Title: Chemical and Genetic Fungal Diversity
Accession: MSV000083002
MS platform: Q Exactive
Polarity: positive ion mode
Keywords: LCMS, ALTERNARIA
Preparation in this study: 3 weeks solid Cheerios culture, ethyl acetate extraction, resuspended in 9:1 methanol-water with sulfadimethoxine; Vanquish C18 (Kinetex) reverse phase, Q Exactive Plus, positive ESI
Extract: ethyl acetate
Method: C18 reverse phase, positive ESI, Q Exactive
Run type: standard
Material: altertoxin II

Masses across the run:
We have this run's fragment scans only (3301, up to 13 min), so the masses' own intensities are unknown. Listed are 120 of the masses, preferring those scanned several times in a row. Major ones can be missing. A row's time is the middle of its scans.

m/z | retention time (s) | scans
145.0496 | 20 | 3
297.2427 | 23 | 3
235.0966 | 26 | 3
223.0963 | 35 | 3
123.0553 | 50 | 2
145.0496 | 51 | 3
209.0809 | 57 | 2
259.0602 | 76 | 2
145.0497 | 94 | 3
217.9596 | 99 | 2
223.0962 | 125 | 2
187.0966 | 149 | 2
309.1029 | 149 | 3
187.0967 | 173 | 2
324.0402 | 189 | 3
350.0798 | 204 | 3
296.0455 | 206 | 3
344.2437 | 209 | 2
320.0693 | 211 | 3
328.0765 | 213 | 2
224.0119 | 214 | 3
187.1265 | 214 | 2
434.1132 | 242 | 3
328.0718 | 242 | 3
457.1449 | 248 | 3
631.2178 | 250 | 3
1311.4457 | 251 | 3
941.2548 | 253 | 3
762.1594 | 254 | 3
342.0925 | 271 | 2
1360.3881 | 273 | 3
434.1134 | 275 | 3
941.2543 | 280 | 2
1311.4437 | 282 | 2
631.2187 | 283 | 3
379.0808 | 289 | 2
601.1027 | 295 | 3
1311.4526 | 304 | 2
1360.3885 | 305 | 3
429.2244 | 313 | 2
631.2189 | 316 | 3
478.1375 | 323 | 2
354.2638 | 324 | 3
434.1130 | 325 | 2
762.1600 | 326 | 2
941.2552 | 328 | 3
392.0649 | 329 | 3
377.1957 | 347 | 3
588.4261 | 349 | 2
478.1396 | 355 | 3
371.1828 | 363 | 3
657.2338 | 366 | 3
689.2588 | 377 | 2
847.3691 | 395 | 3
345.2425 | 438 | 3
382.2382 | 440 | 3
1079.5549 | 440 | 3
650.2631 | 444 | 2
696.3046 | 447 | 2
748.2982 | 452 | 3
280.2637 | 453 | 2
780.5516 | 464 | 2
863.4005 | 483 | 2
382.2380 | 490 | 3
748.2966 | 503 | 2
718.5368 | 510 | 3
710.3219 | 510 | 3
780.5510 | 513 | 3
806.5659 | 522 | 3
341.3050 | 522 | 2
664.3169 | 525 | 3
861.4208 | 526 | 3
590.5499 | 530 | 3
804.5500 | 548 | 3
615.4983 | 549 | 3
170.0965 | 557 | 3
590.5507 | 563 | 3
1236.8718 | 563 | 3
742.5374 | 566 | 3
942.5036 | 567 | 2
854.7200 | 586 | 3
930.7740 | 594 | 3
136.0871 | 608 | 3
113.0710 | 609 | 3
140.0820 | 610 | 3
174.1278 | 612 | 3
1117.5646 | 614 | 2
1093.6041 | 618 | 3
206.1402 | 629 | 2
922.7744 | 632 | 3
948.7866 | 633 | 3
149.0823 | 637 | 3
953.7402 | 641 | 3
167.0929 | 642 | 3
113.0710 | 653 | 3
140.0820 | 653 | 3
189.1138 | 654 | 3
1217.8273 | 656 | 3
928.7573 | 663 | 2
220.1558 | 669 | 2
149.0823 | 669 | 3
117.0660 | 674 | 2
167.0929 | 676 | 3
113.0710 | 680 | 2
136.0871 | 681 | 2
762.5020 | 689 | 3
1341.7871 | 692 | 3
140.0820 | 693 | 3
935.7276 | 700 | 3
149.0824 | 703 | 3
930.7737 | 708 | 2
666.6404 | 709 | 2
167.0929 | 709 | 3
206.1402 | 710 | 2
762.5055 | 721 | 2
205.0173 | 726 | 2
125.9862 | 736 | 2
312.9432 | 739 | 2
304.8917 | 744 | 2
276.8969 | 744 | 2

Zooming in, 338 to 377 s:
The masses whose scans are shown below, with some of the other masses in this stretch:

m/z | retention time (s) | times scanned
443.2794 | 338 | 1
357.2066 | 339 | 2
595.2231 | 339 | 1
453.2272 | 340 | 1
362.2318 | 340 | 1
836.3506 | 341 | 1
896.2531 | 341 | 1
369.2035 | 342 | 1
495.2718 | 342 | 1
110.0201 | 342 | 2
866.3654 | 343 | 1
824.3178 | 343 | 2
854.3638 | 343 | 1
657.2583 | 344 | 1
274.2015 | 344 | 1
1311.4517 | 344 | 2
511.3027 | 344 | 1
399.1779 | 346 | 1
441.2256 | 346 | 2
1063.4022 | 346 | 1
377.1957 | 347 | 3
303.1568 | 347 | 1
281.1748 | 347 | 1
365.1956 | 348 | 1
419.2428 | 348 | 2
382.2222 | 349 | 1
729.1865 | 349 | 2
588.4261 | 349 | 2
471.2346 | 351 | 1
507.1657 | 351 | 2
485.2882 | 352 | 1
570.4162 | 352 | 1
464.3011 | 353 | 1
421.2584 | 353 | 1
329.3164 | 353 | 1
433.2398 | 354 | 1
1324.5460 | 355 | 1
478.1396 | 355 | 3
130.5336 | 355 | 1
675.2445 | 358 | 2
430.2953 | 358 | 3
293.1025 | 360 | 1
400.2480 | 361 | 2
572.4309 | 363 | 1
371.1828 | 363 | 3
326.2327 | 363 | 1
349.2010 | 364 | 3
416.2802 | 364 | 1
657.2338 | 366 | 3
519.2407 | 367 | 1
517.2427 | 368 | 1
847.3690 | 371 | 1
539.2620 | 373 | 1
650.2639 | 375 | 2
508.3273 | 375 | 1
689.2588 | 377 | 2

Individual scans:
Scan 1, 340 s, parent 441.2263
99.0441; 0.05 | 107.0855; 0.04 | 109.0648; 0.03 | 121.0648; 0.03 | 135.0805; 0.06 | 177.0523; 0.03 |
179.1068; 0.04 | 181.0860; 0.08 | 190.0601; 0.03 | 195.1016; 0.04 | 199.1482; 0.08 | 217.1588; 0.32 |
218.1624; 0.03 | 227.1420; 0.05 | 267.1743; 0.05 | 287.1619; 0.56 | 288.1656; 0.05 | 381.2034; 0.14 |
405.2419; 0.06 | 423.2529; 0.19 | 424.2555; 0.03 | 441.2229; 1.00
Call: C24H34NaO6+; most likely C24H34O6 as [M+Na]+. No structure assigned. Confidence 0.97.
Fragment ions:
- 99.0441: C5H7O2+
- 107.0855: C8H11+
- 109.0648: C7H9O+
- 121.0648: C8H9O+
- 135.0805: C9H11O+
- 177.0523: C8H10NaO3+
- 179.1068: C11H15O2+
- 181.0860: C10H13O3+
- 195.1016: C11H15O3+
- 199.1482: C15H19+
- 217.1588: C15H21O+
- 267.1743: C19H23O+
- 287.1619: C16H24NaO3+
- 381.2034: C22H30NaO4+ (loss of C2H4O2)
- 441.2229: C24H34NaO6+ precursor

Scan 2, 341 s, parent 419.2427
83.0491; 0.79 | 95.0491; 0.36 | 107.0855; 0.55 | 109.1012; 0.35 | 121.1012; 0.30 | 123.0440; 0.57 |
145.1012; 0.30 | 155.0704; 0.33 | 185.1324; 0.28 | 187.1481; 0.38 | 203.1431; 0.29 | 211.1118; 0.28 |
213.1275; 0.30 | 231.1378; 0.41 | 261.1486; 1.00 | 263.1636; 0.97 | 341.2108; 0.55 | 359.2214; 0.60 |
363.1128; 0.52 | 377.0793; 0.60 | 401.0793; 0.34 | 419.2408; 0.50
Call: Elutes with scan 1, and together they fit one molecule, C24H34O6, as [M+Na]+ there and [M+H]+ here. So this ion is probably C24H35O6+.
Fragment ions:
- 83.0491: C5H7O+
- 95.0491: C6H7O+
- 107.0855: C8H11+
- 109.1012: C8H13+
- 121.1012: C9H13+
- 123.0440: C7H7O2+
- 145.1012: C11H13+
- 155.0704: C8H11O3+
- 185.1324: C14H17+
- 187.1481: C14H19+
- 203.1431: C14H19O+
- 211.1118: C15H15O+
- 213.1275: C15H17O+
- 231.1378: C15H19O2+
- 261.1486: C16H21O3+
- 263.1636: C16H23O3+
- 341.2108: C22H29O3+ (loss of C2H6O3)
- 359.2214: C22H31O4+ (loss of C2H4O2)
- 419.2408: C24H35O6+ precursor

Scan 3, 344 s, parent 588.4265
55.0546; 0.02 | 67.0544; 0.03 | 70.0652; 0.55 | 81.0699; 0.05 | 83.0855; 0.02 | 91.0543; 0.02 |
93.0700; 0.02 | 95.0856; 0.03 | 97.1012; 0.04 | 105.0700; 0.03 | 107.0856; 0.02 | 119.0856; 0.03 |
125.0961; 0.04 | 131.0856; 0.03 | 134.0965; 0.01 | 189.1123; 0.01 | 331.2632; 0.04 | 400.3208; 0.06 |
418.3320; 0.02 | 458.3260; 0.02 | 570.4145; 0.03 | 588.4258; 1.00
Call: Ion formula probably C35H58NO6+. Confidence 0.59.
Fragment ions:
- 67.0544: C5H7+
- 70.0652: C4H8N+
- 81.0699: C6H9+
- 93.0700: C7H9+
- 95.0856: C7H11+
- 97.1012: C7H13+
- 105.0700: C8H9+
- 119.0856: C9H11+
- 125.0961: C8H13O+
- 131.0856: C10H11+
- 331.2632: C22H35O2+
- 400.3208: C26H42NO2+
- 570.4145: C35H56NO5+ (loss of H2O)
- 588.4258: C35H58NO6+ precursor

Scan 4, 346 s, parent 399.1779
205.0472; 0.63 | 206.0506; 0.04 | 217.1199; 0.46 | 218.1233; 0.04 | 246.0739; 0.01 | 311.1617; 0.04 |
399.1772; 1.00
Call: C21H28NaO6+; most likely C21H28O6 as [M+Na]+. No structure assigned. Confidence 0.97.
Fragment ions:
- 205.0472: C9H10NaO4+
- 217.1199: C12H18NaO2+
- 311.1617: C18H24NaO3+ (loss of C3H4O3)
- 399.1772: C21H28NaO6+ precursor

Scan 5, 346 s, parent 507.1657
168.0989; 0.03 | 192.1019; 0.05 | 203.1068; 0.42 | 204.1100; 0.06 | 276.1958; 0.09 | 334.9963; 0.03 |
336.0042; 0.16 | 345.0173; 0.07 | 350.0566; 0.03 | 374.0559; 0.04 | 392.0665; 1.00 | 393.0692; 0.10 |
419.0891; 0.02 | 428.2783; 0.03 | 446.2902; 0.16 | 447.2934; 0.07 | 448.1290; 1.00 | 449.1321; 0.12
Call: Unassigned.

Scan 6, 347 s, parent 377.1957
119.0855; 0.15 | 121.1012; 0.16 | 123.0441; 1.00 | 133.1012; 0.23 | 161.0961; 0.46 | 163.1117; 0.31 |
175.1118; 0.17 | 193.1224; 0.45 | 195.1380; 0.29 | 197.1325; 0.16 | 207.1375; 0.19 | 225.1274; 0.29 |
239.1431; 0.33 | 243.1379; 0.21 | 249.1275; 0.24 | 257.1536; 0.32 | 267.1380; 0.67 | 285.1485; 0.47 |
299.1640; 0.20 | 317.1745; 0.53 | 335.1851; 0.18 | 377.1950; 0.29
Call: Comes out with scan 4, and the two masses fit one molecule, C21H28O6, as [M+Na]+ there and [M+H]+ here. So this ion is probably C21H29O6+.
Fragment ions:
- 119.0855: C9H11+
- 121.1012: C9H13+
- 123.0441: C7H7O2+
- 133.1012: C10H13+
- 161.0961: C11H13O+
- 163.1117: C11H15O+
- 175.1118: C12H15O+
- 193.1224: C12H17O2+
- 195.1380: C12H19O2+
- 197.1325: C15H17+
- 207.1375: C13H19O2+
- 225.1274: C16H17O+
- 239.1431: C17H19O+
- 243.1379: C16H19O2+
- 249.1275: C18H17O+
- 257.1536: C17H21O2+
- 267.1380: C18H19O2+
- 285.1485: C18H21O3+ (loss of C3H8O3)
- 299.1640: C19H23O3+ (loss of C2H6O3)
- 317.1745: C19H25O4+ (loss of C2H4O2)
- 335.1851: C19H27O5+ (loss of C2H2O)
- 377.1950: C21H29O6+ precursor

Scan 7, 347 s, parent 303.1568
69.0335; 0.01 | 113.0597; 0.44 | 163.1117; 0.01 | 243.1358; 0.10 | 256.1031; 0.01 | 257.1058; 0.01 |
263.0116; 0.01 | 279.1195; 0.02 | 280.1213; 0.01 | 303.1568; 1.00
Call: Tentatively CC1CCCC=CC2CC(O)CC2C(O)C=CC(=O)O1 (C16H24O4, [M+Na]+). Confidence 0.66.
Chance of each structure for C16H24O4 [M+Na]+:
- CC1CCCC=CC2CC(O)CC2C(O)C=CC(=O)O1, p=0.66
- CC1CCC2C(C)C(=O)OC34CC23C1CCC(C)(O)O4, p=0.07
- something else, p=0.27
Fragment ions:
- 113.0597: C6H9O2+
- 243.1358: C14H20NaO2+ (loss of C2H4O2)
- 303.1568: C16H24NaO4+ precursor

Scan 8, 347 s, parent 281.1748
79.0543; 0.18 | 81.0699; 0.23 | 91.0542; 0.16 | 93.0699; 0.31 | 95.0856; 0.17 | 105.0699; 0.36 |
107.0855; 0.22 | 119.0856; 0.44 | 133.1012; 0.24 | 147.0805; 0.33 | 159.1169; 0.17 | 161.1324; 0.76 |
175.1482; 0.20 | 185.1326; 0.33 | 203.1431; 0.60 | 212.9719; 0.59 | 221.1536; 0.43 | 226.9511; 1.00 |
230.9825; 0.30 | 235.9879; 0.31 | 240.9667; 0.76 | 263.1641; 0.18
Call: Comes out with scan 7, and the two masses fit one molecule, C16H24O4, as [M+Na]+ there and [M+H]+ here. The ion is then C16H25O4+.
Fragment ions:
- 79.0543: C6H7+
- 81.0699: C6H9+
- 91.0542: C7H7+
- 93.0699: C7H9+
- 95.0856: C7H11+
- 105.0699: C8H9+
- 107.0855: C8H11+
- 119.0856: C9H11+
- 133.1012: C10H13+
- 147.0805: C10H11O+
- 159.1169: C12H15+
- 161.1324: C12H17+
- 175.1482: C13H19+
- 185.1326: C14H17+
- 203.1431: C14H19O+ (loss of C2H6O3)
- 221.1536: C14H21O2+ (loss of C2H4O2)
- 263.1641: C16H23O3+ (loss of H2O)

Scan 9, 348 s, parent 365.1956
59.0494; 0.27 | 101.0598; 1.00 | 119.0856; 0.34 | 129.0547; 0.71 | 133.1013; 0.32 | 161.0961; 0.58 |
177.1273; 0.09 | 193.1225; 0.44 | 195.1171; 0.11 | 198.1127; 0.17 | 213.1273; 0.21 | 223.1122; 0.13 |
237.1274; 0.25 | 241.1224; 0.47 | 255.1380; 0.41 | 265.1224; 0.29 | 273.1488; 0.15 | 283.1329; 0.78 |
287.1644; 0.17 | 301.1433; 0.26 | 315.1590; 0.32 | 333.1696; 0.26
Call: Ion formula C20H29O6+; adduct and structure open. Confidence 1.00.
Fragment ions:
- 59.0494: C3H7O+
- 101.0598: C5H9O2+
- 119.0856: C9H11+
- 129.0547: C6H9O3+
- 133.1013: C10H13+
- 161.0961: C11H13O+
- 177.1273: C12H17O+
- 193.1225: C12H17O2+
- 195.1171: C15H15+
- 213.1273: C15H17O+
- 237.1274: C17H17O+
- 255.1380: C17H19O2+
- 265.1224: C18H17O2+
- 273.1488: C17H21O3+ (loss of C3H8O3)
- 283.1329: C18H19O3+
- 287.1644: C18H23O3+ (loss of C2H6O3)
- 301.1433: C18H21O4+
- 315.1590: C19H23O4+
- 333.1696: C19H25O5+ (loss of CH4O)

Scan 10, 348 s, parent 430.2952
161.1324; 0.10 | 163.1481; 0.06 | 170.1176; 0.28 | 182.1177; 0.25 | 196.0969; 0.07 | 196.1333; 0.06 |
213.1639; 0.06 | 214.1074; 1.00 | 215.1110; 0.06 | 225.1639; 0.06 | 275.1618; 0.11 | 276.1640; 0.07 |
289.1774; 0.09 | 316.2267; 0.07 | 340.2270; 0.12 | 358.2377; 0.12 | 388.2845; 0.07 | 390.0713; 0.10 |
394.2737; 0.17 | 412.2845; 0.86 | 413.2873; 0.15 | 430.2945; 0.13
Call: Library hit: CCC(C)c1c(O)c(C(=O)C2C3C(C)CC(C)CC3C=CC2C2(C)OC2C)c(O)n1C; C26H39NO4; [M+H]+. A positional isomer or stereoisomer could give the same spectrum.
Fragment ions:
- 161.1324: C12H17+
- 163.1481: C12H19+
- 170.1176: C9H16NO2+
- 182.1177: C10H16NO2+
- 196.0969: C10H14NO3+
- 196.1333: C11H18NO2+
- 213.1639: C16H21+
- 214.1074: C10H16NO4+
- 225.1639: C17H21+
- 316.2267: C20H30NO2+
- 340.2270: C22H30NO2+ (loss of C4H10O2)
- 358.2377: C22H32NO3+ (loss of C4H8O)
- 388.2845: C24H38NO3+ (loss of C2H2O)
- 394.2737: C26H36NO2+ (loss of 2 H2O)
- 412.2845: C26H38NO3+ (loss of H2O)
- 430.2945: C26H40NO4+ precursor

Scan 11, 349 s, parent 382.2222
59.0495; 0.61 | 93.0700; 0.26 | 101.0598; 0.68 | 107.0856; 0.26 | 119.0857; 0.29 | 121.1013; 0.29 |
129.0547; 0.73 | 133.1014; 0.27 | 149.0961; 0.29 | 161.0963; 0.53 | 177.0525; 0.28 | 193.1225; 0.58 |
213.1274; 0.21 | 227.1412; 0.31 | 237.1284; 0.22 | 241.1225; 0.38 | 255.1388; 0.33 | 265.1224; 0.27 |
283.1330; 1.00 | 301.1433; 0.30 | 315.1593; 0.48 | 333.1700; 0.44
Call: C20H32NO6+; most likely C20H28O6 as [M+NH4]+. No structure assigned. Confidence 1.00.
Chance of each structure for C20H28O6 [M+NH4]+:
- COC(=O)CC1(CC=C(C)CCC=C(C)C(=O)OC)CC(=O)CCC1=O, p=0.28
- something else, p=0.72
Fragment ions:
- 59.0495: C3H7O+
- 93.0700: C7H9+
- 101.0598: C5H9O2+
- 107.0856: C8H11+
- 119.0857: C9H11+
- 121.1013: C9H13+
- 129.0547: C6H9O3+
- 133.1014: C10H13+
- 149.0961: C10H13O+
- 161.0963: C11H13O+
- 193.1225: C12H17O2+
- 237.1284: C17H17O+
- 255.1388: C17H19O2+
- 265.1224: C18H17O2+
- 283.1330: C18H19O3+
- 301.1433: C18H21O4+
- 315.1593: C19H23O4+
- 333.1700: C19H25O5+

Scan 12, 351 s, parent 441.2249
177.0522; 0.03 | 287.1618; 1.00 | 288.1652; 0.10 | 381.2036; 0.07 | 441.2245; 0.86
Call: C24H34NaO6+; most likely C24H34O6 as [M+Na]+. No structure assigned. Confidence 0.99.
Fragment ions:
- 287.1618: C16H24NaO3+
- 381.2036: C22H30NaO4+ (loss of C2H4O2)
- 441.2245: C24H34NaO6+ precursor

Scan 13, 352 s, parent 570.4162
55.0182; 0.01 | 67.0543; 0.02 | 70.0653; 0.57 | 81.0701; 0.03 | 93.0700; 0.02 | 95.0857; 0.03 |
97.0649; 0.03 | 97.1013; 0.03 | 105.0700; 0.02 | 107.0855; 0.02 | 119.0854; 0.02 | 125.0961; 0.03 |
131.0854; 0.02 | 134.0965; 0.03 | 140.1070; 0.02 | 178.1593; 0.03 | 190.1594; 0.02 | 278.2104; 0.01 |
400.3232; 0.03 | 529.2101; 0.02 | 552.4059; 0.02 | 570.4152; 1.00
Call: The ion is best explained as C35H56NO5+.
Fragment ions:
- 67.0543: C5H7+
- 70.0653: C4H8N+
- 81.0701: C6H9+
- 95.0857: C7H11+
- 97.0649: C6H9O+
- 97.1013: C7H13+
- 125.0961: C8H13O+
- 134.0965: C9H12N+
- 178.1593: C12H20N+
- 570.4152: C35H56NO5+ precursor

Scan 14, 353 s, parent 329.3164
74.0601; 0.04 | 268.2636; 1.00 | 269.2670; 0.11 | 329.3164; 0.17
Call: Ion formula C19H41N2O2+; adduct and structure open. Confidence 0.98.
Chance of each structure for C19H40N2O2 [M+H]+:
- N,N-dimethyl-3-(tetradecanoylamino)propan-1-amine oxide, CCCCCCCCCCCCCC(=O)NCCC[N+](C)(C)[O-], p=0.27
- 6-(2-hydroxyethylamino)-N-undecylhexanamide, CCCCCCCCCCCNC(=O)CCCCCNCCO, p=0.04
- something else, p=0.69
Fragment ions:
- 268.2636: C17H34NO+ (loss of C2H7NO)
- 329.3164: C19H41N2O2+ precursor

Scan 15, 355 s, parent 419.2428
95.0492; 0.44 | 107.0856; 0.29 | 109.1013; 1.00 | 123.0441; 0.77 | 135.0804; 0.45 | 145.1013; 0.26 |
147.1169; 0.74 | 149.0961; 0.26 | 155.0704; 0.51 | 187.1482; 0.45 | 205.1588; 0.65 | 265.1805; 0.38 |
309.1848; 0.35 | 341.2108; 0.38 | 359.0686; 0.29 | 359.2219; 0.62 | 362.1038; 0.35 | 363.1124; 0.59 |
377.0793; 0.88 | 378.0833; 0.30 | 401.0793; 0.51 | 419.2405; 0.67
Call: This mass peaks at the same time as that of scan 1, and together they fit one molecule, C24H34O6, as [M+Na]+ there and [M+H]+ here. So this ion is probably C24H35O6+.
Fragment ions:
- 95.0492: C6H7O+
- 107.0856: C8H11+
- 109.1013: C8H13+
- 123.0441: C7H7O2+
- 135.0804: C9H11O+
- 145.1013: C11H13+
- 147.1169: C11H15+
- 149.0961: C10H13O+
- 155.0704: C8H11O3+
- 187.1482: C14H19+
- 205.1588: C14H21O+
- 265.1805: C16H25O3+
- 309.1848: C21H25O2+
- 341.2108: C22H29O3+ (loss of C2H6O3)
- 359.2219: C22H31O4+ (loss of C2H4O2)
- 419.2405: C24H35O6+ precursor

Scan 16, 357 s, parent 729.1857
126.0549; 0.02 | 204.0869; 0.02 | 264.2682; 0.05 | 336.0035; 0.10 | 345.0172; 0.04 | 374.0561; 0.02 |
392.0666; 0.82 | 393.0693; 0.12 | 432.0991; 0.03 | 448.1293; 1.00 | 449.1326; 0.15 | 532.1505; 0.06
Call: Formula candidates: C25H38N4O19P+ 0.11; C30H34N4NaO16+ 0.10.

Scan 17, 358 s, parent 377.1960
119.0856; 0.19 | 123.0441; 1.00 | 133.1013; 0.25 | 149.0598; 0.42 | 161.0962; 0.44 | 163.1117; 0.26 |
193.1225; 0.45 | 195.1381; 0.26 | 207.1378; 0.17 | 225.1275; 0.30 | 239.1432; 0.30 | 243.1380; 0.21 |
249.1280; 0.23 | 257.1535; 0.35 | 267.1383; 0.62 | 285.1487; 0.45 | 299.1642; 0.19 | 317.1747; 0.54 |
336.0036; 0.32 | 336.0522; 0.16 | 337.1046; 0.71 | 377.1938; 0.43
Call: This mass peaks at the same time as that of scan 4, and the two masses fit one molecule, C21H28O6, as [M+Na]+ there and [M+H]+ here. The ion is then C21H29O6+.
Fragment ions:
- 119.0856: C9H11+
- 123.0441: C7H7O2+
- 133.1013: C10H13+
- 149.0598: C9H9O2+
- 161.0962: C11H13O+
- 163.1117: C11H15O+
- 193.1225: C12H17O2+
- 195.1381: C12H19O2+
- 207.1378: C13H19O2+
- 225.1275: C16H17O+
- 239.1432: C17H19O+
- 243.1380: C16H19O2+
- 249.1280: C18H17O+
- 257.1535: C17H21O2+
- 267.1383: C18H19O2+
- 285.1487: C18H21O3+ (loss of C3H8O3)
- 299.1642: C19H23O3+ (loss of C2H6O3)
- 317.1747: C19H25O4+ (loss of C2H4O2)
- 377.1938: C21H29O6+ precursor

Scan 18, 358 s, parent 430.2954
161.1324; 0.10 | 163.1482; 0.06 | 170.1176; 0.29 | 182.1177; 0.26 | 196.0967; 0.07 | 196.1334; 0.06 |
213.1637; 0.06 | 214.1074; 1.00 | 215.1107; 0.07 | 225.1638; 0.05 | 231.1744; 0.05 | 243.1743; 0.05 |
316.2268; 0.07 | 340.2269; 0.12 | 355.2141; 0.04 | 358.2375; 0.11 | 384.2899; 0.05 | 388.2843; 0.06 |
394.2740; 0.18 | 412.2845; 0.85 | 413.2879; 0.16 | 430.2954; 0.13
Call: C26H39NO4, [M+H]+, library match (level 2). SMILES CCC(C)c1c(O)c(C(=O)C2C3C(C)CC(C)CC3C=CC2C2(C)OC2C)c(O)n1C No standard was run, so an isomer is possible.
Fragment ions:
- 161.1324: C12H17+
- 163.1482: C12H19+
- 170.1176: C9H16NO2+
- 182.1177: C10H16NO2+
- 196.0967: C10H14NO3+
- 196.1334: C11H18NO2+
- 213.1637: C16H21+
- 214.1074: C10H16NO4+
- 225.1638: C17H21+
- 231.1744: C16H23O+
- 243.1743: C17H23O+
- 316.2268: C20H30NO2+
- 340.2269: C22H30NO2+ (loss of C4H10O2)
- 358.2375: C22H32NO3+ (loss of C4H8O)
- 384.2899: C25H38NO2+ (loss of CH2O2)
- 388.2843: C24H38NO3+ (loss of C2H2O)
- 394.2740: C26H36NO2+ (loss of 2 H2O)
- 412.2845: C26H38NO3+ (loss of H2O)
- 430.2954: C26H40NO4+ precursor

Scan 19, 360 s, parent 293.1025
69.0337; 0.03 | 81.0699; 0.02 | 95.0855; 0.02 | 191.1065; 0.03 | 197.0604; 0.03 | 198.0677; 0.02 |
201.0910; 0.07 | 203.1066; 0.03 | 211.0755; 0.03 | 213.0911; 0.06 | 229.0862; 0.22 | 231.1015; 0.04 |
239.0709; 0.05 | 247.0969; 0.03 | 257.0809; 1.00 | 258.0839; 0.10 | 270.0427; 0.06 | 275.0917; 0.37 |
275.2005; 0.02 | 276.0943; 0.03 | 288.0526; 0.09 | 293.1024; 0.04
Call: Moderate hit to Altenuene, COc1cc(O)c2c(c1)C1=CC(O)C(O)CC1(C)OC2=O; C15H16O6 as [M+H]+. The formula is firmer than the structure.
Fragment ions:
- 69.0337: C4H5O+
- 203.1066: C13H15O2+ (loss of C2H2O4)
- 213.0911: C14H13O2+ (loss of CH4O4)
- 229.0862: C14H13O3+ (loss of CH2O2 + H2O)
- 231.1015: C14H15O3+ (loss of CH2O3)
- 239.0709: C15H11O3+ (loss of 3 H2O)
- 247.0969: C14H15O4+ (loss of CH2O2)
- 257.0809: C15H13O4+ (loss of 2 H2O)
- 275.0917: C15H15O5+ (loss of H2O)
- 293.1024: C15H17O6+ precursor

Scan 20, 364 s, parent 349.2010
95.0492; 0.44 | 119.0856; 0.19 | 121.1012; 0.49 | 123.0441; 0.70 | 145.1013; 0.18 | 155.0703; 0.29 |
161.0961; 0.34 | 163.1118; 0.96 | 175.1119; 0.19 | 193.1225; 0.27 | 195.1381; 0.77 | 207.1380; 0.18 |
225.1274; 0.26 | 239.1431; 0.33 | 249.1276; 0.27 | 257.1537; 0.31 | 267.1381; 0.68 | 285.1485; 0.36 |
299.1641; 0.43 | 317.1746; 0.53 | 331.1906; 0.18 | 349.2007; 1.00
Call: Ion formula C20H29O5+; adduct and structure open. Confidence 0.99.
Fragment ions:
- 95.0492: C6H7O+
- 119.0856: C9H11+
- 121.1012: C9H13+
- 123.0441: C7H7O2+
- 145.1013: C11H13+
- 155.0703: C8H11O3+
- 161.0961: C11H13O+
- 163.1118: C11H15O+
- 175.1119: C12H15O+
- 193.1225: C12H17O2+
- 195.1381: C12H19O2+
- 207.1380: C13H19O2+
- 239.1431: C17H19O+
- 249.1276: C18H17O+
- 257.1537: C17H21O2+ (loss of C3H8O3)
- 267.1381: C18H19O2+
- 285.1485: C18H21O3+
- 299.1641: C19H23O3+
- 317.1746: C19H25O4+ (loss of CH4O)
- 331.1906: C20H27O4+ (loss of H2O)
- 349.2007: C20H29O5+ precursor

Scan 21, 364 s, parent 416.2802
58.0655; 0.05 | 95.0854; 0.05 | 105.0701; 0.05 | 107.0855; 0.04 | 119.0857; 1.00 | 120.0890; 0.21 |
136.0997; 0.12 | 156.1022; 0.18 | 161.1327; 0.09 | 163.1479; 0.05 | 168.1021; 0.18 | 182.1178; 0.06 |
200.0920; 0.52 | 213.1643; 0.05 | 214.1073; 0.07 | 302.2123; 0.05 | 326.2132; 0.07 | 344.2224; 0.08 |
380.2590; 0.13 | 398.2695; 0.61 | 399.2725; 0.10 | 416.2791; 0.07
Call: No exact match. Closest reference: a known compound, CCC(C)c1c(O)c(C(=O)C2C3C(C)CC(C)CC3C=CC2C2(C)OC2C)c(O)n1C ([M+H]+ 430.2952), shifted by -14.0157 (-CH2). Ion C25H38NO4+, neutral C25H37NO4. Treat the relationship as a lead only.
Fragment ions:
- 95.0854: C7H11+
- 105.0701: C8H9+
- 107.0855: C8H11+
- 119.0857: C9H11+
- 156.1022: C8H14NO2+
- 161.1327: C12H17+
- 163.1479: C12H19+
- 168.1021: C9H14NO2+
- 182.1178: C10H16NO2+
- 200.0920: C9H14NO4+
- 213.1643: C16H21+
- 214.1073: C10H16NO4+
- 302.2123: C19H28NO2+
- 344.2224: C21H30NO3+ (loss of C4H8O)
- 380.2590: C25H34NO2+ (loss of 2 H2O)
- 398.2695: C25H36NO3+ (loss of H2O)
- 416.2791: C25H38NO4+ precursor

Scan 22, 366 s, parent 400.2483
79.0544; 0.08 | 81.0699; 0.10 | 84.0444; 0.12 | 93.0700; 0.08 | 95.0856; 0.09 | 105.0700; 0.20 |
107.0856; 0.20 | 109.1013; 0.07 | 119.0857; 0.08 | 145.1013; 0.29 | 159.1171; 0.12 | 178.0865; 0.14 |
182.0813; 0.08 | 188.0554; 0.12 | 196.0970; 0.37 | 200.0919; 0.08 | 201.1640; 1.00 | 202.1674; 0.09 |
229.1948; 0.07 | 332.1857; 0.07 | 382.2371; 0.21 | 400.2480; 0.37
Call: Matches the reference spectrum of Altersetin. Formula C24H33NO4, ion [M+H]+, structure CC=CC=CC1C=CC2CC(C)CCC2C1(C)C(O)=C1C(=O)C(C(C)O)N=C1O. Could also be CC=CC=CC1C=CC2CC(C)CCC2C1(C)C(=O)c1c(O)[nH]c(C(C)O)c1O.
Fragment ions:
- 79.0544: C6H7+
- 81.0699: C6H9+
- 84.0444: C4H6NO+
- 93.0700: C7H9+
- 95.0856: C7H11+
- 105.0700: C8H9+
- 107.0856: C8H11+
- 109.1013: C8H13+
- 119.0857: C9H11+
- 145.1013: C11H13+
- 159.1171: C12H15+
- 178.0865: C10H12NO2+
- 182.0813: C9H12NO3+
- 196.0970: C10H14NO3+
- 201.1640: C15H21+
- 332.1857: C19H26NO4+ (loss of C5H8)
- 382.2371: C24H32NO3+ (loss of H2O)
- 400.2480: C24H34NO4+ precursor

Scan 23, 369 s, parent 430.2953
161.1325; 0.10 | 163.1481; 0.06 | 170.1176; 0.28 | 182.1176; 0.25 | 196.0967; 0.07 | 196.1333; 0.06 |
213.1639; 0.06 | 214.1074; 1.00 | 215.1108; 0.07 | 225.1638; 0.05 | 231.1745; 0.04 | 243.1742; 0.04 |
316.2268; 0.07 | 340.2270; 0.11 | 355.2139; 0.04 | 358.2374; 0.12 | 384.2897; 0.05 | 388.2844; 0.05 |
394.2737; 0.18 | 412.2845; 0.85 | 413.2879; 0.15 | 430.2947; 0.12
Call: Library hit: CCC(C)c1c(O)c(C(=O)C2C3C(C)CC(C)CC3C=CC2C2(C)OC2C)c(O)n1C; C26H39NO4; [M+H]+. A positional isomer or stereoisomer could give the same spectrum.
Fragment ions:
- 161.1325: C12H17+
- 163.1481: C12H19+
- 170.1176: C9H16NO2+
- 182.1176: C10H16NO2+
- 196.0967: C10H14NO3+
- 196.1333: C11H18NO2+
- 213.1639: C16H21+
- 214.1074: C10H16NO4+
- 225.1638: C17H21+
- 231.1745: C16H23O+
- 243.1742: C17H23O+
- 316.2268: C20H30NO2+
- 340.2270: C22H30NO2+ (loss of C4H10O2)
- 358.2374: C22H32NO3+ (loss of C4H8O)
- 384.2897: C25H38NO2+ (loss of CH2O2)
- 388.2844: C24H38NO3+ (loss of C2H2O)
- 394.2737: C26H36NO2+ (loss of 2 H2O)
- 412.2845: C26H38NO3+ (loss of H2O)
- 430.2947: C26H40NO4+ precursor

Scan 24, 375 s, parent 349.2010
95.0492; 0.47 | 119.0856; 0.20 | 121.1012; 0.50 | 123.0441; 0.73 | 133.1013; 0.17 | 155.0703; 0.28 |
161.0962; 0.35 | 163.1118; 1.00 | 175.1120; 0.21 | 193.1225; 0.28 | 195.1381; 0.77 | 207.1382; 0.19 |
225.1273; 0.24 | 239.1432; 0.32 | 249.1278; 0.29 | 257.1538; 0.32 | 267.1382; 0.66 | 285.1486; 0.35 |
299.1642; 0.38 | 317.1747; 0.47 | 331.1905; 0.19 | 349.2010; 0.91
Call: Ion formula C20H29O5+; adduct and structure open. Confidence 0.99.
Fragment ions:
- 95.0492: C6H7O+
- 119.0856: C9H11+
- 121.1012: C9H13+
- 123.0441: C7H7O2+
- 133.1013: C10H13+
- 155.0703: C8H11O3+
- 161.0962: C11H13O+
- 163.1118: C11H15O+
- 175.1120: C12H15O+
- 193.1225: C12H17O2+
- 195.1381: C12H19O2+
- 207.1382: C13H19O2+
- 239.1432: C17H19O+
- 249.1278: C18H17O+
- 257.1538: C17H21O2+ (loss of C3H8O3)
- 267.1382: C18H19O2+
- 285.1486: C18H21O3+
- 299.1642: C19H23O3+
- 317.1747: C19H25O4+ (loss of CH4O)
- 331.1905: C20H27O4+ (loss of H2O)
- 349.2010: C20H29O5+ precursor

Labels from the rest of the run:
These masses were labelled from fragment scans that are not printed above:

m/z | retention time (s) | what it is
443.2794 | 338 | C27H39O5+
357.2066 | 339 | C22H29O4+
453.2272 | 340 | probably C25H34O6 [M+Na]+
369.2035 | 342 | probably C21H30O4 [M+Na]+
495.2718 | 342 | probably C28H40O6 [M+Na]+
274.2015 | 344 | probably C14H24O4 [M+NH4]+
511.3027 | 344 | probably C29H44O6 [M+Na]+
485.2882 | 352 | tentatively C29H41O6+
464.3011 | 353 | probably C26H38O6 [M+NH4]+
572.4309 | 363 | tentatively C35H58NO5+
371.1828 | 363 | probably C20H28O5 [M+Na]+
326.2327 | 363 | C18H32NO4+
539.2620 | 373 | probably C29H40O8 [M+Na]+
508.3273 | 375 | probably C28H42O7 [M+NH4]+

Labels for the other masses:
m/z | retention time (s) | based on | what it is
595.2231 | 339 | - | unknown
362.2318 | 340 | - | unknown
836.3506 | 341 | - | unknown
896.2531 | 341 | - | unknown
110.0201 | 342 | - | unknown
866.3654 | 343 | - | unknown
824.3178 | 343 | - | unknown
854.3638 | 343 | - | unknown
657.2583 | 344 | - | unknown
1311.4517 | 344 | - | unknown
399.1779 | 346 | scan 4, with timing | probably [M+Na]+ of the molecule that gives 377.1957 (C21H28O6)
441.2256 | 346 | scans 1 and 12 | probably C24H34O6 [M+Na]+
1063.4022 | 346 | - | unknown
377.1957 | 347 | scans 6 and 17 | probably C21H28O6 [M+H]+
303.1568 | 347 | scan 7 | tentatively CC1CCCC=CC2CC(O)CC2C(O)C=CC(=O)O1, C16H24O4 [M+Na]+
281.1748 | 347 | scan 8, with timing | probably [M+H]+ of the molecule that gives 303.1568 (tentatively CC1CCCC=CC2CC(O)CC2C(O)C=CC(=O)O1)
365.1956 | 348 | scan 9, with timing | probably [M+H]+ of the molecule that gives 382.2222 (C20H28O6)
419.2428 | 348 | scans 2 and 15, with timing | probably [M+H]+ of the molecule that gives 441.2256 (C24H34O6)
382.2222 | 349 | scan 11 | probably C20H28O6 [M+NH4]+
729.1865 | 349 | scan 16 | unknown
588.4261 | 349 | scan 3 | tentatively C35H58NO6+
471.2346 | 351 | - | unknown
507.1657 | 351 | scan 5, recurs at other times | unknown (perhaps background, or a peak's tail)
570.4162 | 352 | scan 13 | C35H56NO5+
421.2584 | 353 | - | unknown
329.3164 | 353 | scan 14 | C19H41N2O2+
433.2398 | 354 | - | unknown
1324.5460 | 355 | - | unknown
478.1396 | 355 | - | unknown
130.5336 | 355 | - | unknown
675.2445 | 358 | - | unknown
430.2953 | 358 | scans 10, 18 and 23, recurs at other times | putatively CCC(C)c1c(O)c(C(=O)C2C3C(C)CC(C)CC3C=CC2C2(C)OC2C)c(O)n1C, C26H39NO4 [M+H]+ (perhaps background, or a peak's tail)
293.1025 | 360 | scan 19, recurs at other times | tentatively Altenuene or an isomer, C15H16O6 [M+H]+ (perhaps background, or a peak's tail)
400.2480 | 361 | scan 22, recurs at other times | putatively Altersetin or an isomer, C24H33NO4 [M+H]+ (perhaps background, or a peak's tail)
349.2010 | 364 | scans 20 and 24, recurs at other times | C20H29O5+ (perhaps background, or a peak's tail)
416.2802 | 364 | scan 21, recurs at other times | probably C25H37NO4 [M+H]+ (perhaps background, or a peak's tail)
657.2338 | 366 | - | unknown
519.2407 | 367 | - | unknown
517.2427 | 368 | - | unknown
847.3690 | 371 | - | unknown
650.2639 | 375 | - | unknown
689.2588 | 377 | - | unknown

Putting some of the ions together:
- At 346 s, 2 masses probably come from one molecule, C24H34O6: 441.2256 [M+Na]+ and 419.2428 [M+H]+.
- At 347 s, 2 masses probably come from one molecule, C21H28O6: 377.1957 [M+H]+ and 399.1779 [M+Na]+.
- At 347 s, 2 masses probably come from one molecule, tentatively CC1CCCC=CC2CC(O)CC2C(O)C=CC(=O)O1 (C16H24O4): 303.1568 [M+Na]+ and 281.1748 [M+H]+.
- At 349 s, 2 masses probably come from one molecule, C20H28O6: 382.2222 [M+NH4]+ and 365.1956 [M+H]+.